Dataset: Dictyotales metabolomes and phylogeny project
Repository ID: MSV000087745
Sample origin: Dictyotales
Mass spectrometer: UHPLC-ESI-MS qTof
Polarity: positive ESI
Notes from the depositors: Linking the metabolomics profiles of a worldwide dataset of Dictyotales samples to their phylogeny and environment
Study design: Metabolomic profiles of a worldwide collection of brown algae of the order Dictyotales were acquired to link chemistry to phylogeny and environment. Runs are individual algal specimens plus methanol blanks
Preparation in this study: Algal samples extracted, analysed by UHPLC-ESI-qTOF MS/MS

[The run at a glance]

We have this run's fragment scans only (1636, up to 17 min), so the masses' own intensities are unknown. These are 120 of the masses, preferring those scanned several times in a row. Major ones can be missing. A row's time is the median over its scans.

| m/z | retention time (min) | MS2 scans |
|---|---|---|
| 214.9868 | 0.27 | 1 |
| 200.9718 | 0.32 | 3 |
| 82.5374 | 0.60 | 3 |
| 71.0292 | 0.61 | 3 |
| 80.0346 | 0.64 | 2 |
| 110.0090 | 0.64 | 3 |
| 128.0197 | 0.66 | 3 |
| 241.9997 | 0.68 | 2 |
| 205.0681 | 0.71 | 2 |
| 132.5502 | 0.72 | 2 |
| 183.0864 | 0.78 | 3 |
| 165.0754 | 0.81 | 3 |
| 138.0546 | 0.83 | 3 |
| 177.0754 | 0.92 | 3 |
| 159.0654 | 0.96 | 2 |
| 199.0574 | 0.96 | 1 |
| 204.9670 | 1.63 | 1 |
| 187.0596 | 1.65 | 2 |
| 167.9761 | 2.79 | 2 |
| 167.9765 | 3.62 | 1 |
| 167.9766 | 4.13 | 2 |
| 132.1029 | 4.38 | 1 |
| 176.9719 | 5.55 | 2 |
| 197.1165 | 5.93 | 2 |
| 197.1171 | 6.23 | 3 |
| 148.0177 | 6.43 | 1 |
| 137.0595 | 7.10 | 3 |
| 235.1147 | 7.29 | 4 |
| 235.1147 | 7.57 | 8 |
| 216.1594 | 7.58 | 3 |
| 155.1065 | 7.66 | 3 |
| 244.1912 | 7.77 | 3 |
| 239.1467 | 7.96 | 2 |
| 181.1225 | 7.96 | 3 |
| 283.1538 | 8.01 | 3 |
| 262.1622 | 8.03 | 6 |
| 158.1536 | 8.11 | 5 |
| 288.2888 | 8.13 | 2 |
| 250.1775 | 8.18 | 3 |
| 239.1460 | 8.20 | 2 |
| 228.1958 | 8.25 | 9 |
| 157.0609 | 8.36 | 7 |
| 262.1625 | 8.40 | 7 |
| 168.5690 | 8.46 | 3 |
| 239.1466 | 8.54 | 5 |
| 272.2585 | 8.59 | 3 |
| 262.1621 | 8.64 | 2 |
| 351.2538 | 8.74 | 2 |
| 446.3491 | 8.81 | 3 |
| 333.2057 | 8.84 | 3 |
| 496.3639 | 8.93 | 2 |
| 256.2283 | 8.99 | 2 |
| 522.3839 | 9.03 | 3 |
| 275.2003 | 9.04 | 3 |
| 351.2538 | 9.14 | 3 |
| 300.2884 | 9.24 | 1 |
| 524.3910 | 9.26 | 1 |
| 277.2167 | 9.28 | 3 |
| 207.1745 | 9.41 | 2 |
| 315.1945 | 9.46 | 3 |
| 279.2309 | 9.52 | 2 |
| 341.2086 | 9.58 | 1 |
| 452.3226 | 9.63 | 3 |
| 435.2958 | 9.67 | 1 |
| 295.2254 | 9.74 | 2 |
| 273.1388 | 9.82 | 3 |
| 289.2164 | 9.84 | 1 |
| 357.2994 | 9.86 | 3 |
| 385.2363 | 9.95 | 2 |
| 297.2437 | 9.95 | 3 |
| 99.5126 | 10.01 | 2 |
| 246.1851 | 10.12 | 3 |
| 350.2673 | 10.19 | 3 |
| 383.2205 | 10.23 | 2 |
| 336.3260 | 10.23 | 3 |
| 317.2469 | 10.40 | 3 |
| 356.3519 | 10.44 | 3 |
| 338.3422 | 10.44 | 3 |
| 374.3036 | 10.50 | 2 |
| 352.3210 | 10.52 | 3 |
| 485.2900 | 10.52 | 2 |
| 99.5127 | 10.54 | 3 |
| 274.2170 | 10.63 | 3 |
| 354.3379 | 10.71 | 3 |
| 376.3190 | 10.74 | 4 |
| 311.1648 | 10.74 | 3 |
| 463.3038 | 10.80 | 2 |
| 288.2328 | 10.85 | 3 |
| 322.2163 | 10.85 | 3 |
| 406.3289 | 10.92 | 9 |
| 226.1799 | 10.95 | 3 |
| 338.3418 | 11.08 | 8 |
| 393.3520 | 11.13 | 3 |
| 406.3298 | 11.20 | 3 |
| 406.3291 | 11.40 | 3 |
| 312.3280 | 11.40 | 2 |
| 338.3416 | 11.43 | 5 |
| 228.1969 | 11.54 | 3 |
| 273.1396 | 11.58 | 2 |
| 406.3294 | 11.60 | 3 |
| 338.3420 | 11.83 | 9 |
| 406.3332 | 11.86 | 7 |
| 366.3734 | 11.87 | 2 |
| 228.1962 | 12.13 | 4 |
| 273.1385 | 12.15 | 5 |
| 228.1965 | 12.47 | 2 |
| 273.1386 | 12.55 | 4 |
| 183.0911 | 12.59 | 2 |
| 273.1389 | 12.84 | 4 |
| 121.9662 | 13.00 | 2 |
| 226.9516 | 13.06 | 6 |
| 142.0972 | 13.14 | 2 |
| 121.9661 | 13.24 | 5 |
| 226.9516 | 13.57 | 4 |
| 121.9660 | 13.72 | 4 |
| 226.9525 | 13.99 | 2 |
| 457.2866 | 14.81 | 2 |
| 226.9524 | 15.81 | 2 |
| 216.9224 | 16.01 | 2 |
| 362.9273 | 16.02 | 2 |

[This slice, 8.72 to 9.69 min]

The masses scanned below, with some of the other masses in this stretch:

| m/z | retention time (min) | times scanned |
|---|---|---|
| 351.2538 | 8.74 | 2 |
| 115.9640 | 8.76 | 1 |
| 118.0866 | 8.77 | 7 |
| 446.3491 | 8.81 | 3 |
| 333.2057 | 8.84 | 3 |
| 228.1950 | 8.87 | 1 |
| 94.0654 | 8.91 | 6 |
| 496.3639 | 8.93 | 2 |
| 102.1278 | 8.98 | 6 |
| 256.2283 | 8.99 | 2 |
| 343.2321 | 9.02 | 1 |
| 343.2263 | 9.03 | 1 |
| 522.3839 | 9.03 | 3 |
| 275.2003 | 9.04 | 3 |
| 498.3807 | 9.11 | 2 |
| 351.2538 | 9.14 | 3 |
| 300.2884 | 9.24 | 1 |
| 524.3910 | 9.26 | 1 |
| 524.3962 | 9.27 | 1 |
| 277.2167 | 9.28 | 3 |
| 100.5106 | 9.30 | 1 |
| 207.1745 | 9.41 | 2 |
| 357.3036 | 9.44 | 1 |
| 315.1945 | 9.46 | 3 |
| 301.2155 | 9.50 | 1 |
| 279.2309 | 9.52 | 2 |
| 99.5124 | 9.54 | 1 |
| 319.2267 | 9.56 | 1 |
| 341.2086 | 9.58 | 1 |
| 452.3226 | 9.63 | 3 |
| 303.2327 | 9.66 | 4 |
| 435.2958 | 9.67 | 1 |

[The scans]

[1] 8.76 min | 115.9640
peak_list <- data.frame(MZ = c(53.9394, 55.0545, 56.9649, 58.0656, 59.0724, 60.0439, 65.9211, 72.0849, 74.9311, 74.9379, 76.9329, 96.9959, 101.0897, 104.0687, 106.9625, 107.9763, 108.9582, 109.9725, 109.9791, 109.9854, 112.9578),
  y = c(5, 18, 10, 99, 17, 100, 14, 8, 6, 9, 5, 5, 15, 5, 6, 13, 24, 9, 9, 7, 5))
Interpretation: No formula scored well. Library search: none.

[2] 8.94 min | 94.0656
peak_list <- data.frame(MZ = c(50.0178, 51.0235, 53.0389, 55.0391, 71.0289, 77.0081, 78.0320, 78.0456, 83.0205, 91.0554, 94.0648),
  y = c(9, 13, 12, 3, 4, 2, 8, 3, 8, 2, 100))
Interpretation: By mass alone: 53.0389 C4H5+, 51.0235 C4H3+. No formula scored well. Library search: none.

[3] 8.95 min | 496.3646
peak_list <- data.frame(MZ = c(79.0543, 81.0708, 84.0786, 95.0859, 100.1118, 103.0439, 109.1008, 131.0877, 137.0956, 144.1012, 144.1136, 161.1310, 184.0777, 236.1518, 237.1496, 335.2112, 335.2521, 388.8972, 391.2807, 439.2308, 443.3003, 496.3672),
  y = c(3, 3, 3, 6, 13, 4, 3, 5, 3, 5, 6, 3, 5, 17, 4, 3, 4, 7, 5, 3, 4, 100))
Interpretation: By mass alone: 109.1008 C8H13+, 100.1118 C6H14N+, 95.0859 C7H11+, 81.0708 C6H9+, 79.0543 C6H7+. No formula scored well. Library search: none.

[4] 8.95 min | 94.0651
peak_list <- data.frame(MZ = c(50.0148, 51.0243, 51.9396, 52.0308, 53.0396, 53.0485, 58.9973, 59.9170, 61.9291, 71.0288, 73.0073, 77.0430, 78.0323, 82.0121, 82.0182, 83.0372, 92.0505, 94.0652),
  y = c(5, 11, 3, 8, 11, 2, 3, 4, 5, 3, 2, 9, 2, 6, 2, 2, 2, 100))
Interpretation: Ion formula C6H8N+; adduct and structure open.

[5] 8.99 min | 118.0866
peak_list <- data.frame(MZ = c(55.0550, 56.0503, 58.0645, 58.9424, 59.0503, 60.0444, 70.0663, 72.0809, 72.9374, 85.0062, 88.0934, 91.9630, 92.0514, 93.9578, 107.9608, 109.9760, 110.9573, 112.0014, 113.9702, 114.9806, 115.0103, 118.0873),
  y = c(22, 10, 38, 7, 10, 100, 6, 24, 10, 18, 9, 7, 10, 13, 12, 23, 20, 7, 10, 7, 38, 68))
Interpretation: Ion formula probably C5H12NO2+. Estimated probability 0.60.
Peak assignments: 55.0550 C4H7+ loss of CH5NO2 | 56.0503 C3H6N+ loss of C2H6O2 | 58.0645 C3H8N+ loss of C2H4O2 | 60.0444 C2H6NO+ loss of C3H6O | 72.0809 C4H10N+ loss of CH2O2 | 118.0873 precursor

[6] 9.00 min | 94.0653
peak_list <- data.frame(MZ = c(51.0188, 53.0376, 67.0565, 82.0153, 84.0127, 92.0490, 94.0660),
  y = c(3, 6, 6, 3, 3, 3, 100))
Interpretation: Ion formula C6H8N+; adduct and structure open.

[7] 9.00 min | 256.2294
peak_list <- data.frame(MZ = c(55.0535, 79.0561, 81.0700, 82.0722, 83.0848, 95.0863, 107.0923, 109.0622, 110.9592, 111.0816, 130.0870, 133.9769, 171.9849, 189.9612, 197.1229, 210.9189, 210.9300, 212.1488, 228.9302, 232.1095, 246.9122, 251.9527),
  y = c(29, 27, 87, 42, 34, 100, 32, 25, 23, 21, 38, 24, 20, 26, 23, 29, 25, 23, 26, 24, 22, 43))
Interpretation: By mass alone: 130.0870 C6H12NO2+, 95.0863 C7H11+, 55.0535 C4H7+. No formula scored well. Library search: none.

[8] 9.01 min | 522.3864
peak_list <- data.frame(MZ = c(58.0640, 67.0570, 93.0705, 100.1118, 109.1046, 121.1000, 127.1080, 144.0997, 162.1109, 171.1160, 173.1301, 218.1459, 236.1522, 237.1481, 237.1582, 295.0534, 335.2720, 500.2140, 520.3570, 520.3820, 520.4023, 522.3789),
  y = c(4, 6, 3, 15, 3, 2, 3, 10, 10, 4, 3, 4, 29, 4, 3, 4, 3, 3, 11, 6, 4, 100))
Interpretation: By mass alone: 171.1160 C13H15+, 100.1118 C6H14N+, 93.0705 C7H9+. No formula scored well. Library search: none.

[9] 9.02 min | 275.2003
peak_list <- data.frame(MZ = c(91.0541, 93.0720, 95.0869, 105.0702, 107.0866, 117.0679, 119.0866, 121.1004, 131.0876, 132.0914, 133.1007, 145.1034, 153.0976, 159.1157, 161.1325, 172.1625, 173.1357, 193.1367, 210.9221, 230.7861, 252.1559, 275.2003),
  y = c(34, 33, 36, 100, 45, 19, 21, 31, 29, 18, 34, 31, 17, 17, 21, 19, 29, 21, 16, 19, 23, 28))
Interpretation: Ion formula C18H27O2+; adduct and structure open.

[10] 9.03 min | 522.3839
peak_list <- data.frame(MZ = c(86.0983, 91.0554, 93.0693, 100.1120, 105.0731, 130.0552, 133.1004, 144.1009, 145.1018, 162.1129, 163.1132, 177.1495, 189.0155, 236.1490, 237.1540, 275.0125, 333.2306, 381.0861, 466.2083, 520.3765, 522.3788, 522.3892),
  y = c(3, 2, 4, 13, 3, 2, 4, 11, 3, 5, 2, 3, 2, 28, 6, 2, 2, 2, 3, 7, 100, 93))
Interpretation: By mass alone: 162.1129 C7H16NO3+, 133.1004 C10H13+, 100.1120 C6H14N+, 93.0693 C7H9+. No formula scored well. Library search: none.

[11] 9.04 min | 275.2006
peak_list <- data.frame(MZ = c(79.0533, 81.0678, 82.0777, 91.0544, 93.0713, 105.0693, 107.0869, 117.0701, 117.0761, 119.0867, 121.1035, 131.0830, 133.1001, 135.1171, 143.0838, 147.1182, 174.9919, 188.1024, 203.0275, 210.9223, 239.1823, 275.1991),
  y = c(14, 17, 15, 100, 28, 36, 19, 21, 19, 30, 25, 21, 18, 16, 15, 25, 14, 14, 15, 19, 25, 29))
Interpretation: Ion formula C18H27O2+; adduct and structure open.

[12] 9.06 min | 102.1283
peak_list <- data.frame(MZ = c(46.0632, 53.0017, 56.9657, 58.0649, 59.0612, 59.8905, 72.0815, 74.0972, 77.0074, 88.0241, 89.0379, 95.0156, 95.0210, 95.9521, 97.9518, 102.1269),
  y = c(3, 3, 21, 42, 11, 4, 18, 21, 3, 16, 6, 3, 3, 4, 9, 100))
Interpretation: Losses from the precursor: C2H4 to 74.0972. By mass alone: 74.0972 C4H12N+, 72.0815 C4H10N+, 58.0649 C3H8N+. No formula scored well. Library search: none.

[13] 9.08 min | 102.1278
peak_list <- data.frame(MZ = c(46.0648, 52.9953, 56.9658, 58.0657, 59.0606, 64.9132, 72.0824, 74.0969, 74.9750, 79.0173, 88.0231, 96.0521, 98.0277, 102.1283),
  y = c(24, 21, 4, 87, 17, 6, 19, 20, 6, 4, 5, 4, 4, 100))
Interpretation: [M+H]+ of C6H15N; best candidate, uncertain: Triethylamine, CCN(CC)CC. Estimated probability 0.63. Likely class: Organonitrogen compounds. This scan alone may not settle the call.
Structure candidates for C6H15N [M+H]+, most likely first: 63% Triethylamine, CCN(CC)CC | 37% other
Peak assignments: 46.0648 C2H8N+ loss of C4H8 | 58.0657 C3H8N+ loss of C3H8 | 74.0969 C4H12N+ loss of C2H4 | 102.1283 precursor

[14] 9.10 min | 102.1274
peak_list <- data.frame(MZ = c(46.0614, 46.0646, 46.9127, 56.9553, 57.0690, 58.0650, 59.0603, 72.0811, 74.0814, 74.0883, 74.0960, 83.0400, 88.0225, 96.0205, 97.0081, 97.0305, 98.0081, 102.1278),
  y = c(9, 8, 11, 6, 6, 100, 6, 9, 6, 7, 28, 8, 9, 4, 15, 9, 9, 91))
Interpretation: [M+H]+ of C6H15N; best candidate, uncertain: Triethylamine, CCN(CC)CC. Estimated probability 0.63. Likely class: Organonitrogen compounds. This scan alone may not settle the call.
Structure candidates for C6H15N [M+H]+, most likely first: 63% Triethylamine, CCN(CC)CC | 37% other
Peak assignments: 46.0646 C2H8N+ loss of C4H8 | 57.0690 C4H9+ loss of C2H7N | 58.0650 C3H8N+ loss of C3H8 | 72.0811 C4H10N+ loss of C2H6 | 74.0960 C4H12N+ loss of C2H4 | 102.1278 precursor

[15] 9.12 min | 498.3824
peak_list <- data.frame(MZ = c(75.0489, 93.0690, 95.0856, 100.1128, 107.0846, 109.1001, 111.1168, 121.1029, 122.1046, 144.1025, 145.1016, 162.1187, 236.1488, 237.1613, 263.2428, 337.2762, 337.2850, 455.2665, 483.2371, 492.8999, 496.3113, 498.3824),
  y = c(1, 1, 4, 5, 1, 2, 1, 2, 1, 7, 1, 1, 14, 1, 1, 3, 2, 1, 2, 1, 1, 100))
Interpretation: By mass alone: 145.1016 C11H13+, 144.1025 C7H14NO2+, 111.1168 C8H15+, 107.0846 C8H11+, 100.1128 C6H14N+, 95.0856 C7H11+, 93.0690 C7H9+. No formula scored well. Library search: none.

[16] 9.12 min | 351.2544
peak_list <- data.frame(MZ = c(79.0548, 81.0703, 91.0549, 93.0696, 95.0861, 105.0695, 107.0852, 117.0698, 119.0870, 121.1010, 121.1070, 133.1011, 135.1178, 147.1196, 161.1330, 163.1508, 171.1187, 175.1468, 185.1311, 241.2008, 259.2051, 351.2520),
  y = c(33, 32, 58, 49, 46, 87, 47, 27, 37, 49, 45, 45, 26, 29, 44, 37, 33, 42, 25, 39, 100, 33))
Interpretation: Tentatively the lipid MG 18:4 (C21H34O4, [M+H]+). Estimated probability 0.67.
Peak assignments: 79.0548 C6H7+ | 81.0703 C6H9+ | 91.0549 C7H7+ | 93.0696 C7H9+ | 95.0861 C7H11+ | 105.0695 C8H9+ | 107.0852 C8H11+ | 117.0698 C9H9+ | 121.1010 C9H13+ | 133.1011 C10H13+ | 135.1178 C10H15+ | 161.1330 C12H17+ loss of C9H18O4 | 259.2051 C18H27O+ loss of C3H8O3 | 351.2520 precursor

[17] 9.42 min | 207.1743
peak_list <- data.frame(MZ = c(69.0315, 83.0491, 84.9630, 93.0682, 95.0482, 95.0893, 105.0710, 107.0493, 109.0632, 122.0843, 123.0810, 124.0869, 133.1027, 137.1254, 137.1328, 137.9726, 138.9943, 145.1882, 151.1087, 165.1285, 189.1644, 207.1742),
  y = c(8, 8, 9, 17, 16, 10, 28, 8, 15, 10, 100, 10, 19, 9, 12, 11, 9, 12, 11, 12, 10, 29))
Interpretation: Ion formula C14H23O+; adduct and structure open.

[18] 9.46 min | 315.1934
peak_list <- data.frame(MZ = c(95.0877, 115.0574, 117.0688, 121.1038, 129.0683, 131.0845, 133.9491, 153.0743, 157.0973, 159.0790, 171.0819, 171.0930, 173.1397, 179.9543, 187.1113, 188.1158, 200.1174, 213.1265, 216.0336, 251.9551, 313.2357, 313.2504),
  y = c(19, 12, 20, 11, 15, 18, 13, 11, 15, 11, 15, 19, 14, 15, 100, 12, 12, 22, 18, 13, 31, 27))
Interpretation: By mass alone: 157.0973 C7H13N2O2+. No formula scored well. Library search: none.

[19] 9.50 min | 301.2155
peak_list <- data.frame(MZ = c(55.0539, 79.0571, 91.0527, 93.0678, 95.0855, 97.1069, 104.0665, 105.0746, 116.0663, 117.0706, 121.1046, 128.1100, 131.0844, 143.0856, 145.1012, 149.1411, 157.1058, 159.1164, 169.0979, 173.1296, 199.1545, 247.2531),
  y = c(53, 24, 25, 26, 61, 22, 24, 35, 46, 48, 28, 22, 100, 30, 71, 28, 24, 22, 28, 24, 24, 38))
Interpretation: Ion formula C20H29O2+; adduct and structure open. Some main peaks are unassigned, so the spectrum may be mixed.

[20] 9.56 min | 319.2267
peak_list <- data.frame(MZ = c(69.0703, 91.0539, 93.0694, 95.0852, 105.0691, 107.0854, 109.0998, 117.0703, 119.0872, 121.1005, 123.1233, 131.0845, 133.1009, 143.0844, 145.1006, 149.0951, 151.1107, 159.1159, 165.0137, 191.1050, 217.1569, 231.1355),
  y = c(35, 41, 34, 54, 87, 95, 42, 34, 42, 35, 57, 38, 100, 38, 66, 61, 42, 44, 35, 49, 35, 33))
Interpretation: Ion formula C20H31O3+; adduct and structure open.

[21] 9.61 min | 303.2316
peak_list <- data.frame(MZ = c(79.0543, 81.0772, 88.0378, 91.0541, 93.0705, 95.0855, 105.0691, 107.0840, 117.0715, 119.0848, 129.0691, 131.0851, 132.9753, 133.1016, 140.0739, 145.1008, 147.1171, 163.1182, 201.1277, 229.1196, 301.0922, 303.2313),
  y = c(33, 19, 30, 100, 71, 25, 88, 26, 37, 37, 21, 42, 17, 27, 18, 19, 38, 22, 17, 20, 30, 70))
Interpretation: Ion formula C20H31O2+; adduct and structure open. Estimated probability 1.00.
Peak assignments: 79.0543 C6H7+ | 91.0541 C7H7+ | 93.0705 C7H9+ | 95.0855 C7H11+ | 105.0691 C8H9+ loss of C12H22O2 | 119.0848 C9H11+ loss of C11H20O2 | 129.0691 C10H9+ loss of C10H22O2 | 131.0851 C10H11+ loss of C10H20O2 | 133.1016 C10H13+ loss of C10H18O2 | 145.1008 C11H13+ loss of C9H18O2 | 147.1171 C11H15+ loss of C9H16O2 | 201.1277 C14H17O+ loss of C6H14O | 303.2313 precursor

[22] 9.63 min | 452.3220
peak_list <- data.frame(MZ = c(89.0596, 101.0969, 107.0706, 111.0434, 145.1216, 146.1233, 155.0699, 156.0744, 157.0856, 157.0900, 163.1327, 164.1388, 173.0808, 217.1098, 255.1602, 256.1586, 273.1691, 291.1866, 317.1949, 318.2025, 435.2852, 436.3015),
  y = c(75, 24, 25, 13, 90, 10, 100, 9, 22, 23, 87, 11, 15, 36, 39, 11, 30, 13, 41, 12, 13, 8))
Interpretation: Ion formula C22H46NO8+; adduct and structure open. Estimated probability 0.99.
Peak assignments: 89.0596 C4H9O2+ | 101.0969 C6H13O+ | 107.0706 C4H11O3+ | 111.0434 C6H7O2+ | 145.1216 C8H17O2+ | 155.0699 C8H11O3+ | 157.0856 C8H13O3+ | 163.1327 C8H19O3+ | 173.0808 C8H13O4+ | 217.1098 C13H15NO2+•

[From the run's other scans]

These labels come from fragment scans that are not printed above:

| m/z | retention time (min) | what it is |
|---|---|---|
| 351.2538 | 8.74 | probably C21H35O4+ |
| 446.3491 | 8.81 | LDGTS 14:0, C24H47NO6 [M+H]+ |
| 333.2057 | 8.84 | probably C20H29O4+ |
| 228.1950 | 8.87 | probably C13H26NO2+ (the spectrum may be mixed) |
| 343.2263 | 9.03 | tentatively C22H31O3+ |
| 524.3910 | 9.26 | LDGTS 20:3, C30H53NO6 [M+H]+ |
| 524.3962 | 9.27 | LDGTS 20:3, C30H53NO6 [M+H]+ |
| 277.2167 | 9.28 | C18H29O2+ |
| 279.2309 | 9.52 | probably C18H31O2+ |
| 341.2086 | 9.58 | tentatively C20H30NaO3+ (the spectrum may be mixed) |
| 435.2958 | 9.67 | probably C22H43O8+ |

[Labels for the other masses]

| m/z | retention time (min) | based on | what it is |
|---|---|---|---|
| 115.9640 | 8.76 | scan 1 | no label |
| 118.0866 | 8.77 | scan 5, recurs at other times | tentatively C5H12NO2+ (perhaps background, or a peak's tail) |
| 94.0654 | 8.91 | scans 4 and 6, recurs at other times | probably C6H8N+ (perhaps background, or a peak's tail) |
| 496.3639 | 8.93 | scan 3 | no label |
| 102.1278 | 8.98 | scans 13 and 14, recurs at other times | tentatively Triethylamine, C6H15N [M+H]+, usually a lab contaminant (perhaps background, or a peak's tail) |
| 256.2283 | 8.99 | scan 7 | no label |
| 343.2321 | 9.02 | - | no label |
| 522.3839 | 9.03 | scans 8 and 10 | no label |
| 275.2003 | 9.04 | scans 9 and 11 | probably C18H27O2+ |
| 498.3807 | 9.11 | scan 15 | no label |
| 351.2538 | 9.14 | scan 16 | tentatively MG 18:4, C21H34O4 [M+H]+ |
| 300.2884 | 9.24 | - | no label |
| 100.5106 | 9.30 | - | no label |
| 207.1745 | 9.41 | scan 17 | probably C14H23O+ |
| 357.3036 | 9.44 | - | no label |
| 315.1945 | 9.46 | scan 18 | no label |
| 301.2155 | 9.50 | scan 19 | probably C20H29O2+ (the spectrum may be mixed) |
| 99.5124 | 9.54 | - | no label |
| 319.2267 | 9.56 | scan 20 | probably C20H31O3+ |
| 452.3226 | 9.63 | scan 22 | C22H46NO8+ |
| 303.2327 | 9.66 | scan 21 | C20H31O2+ |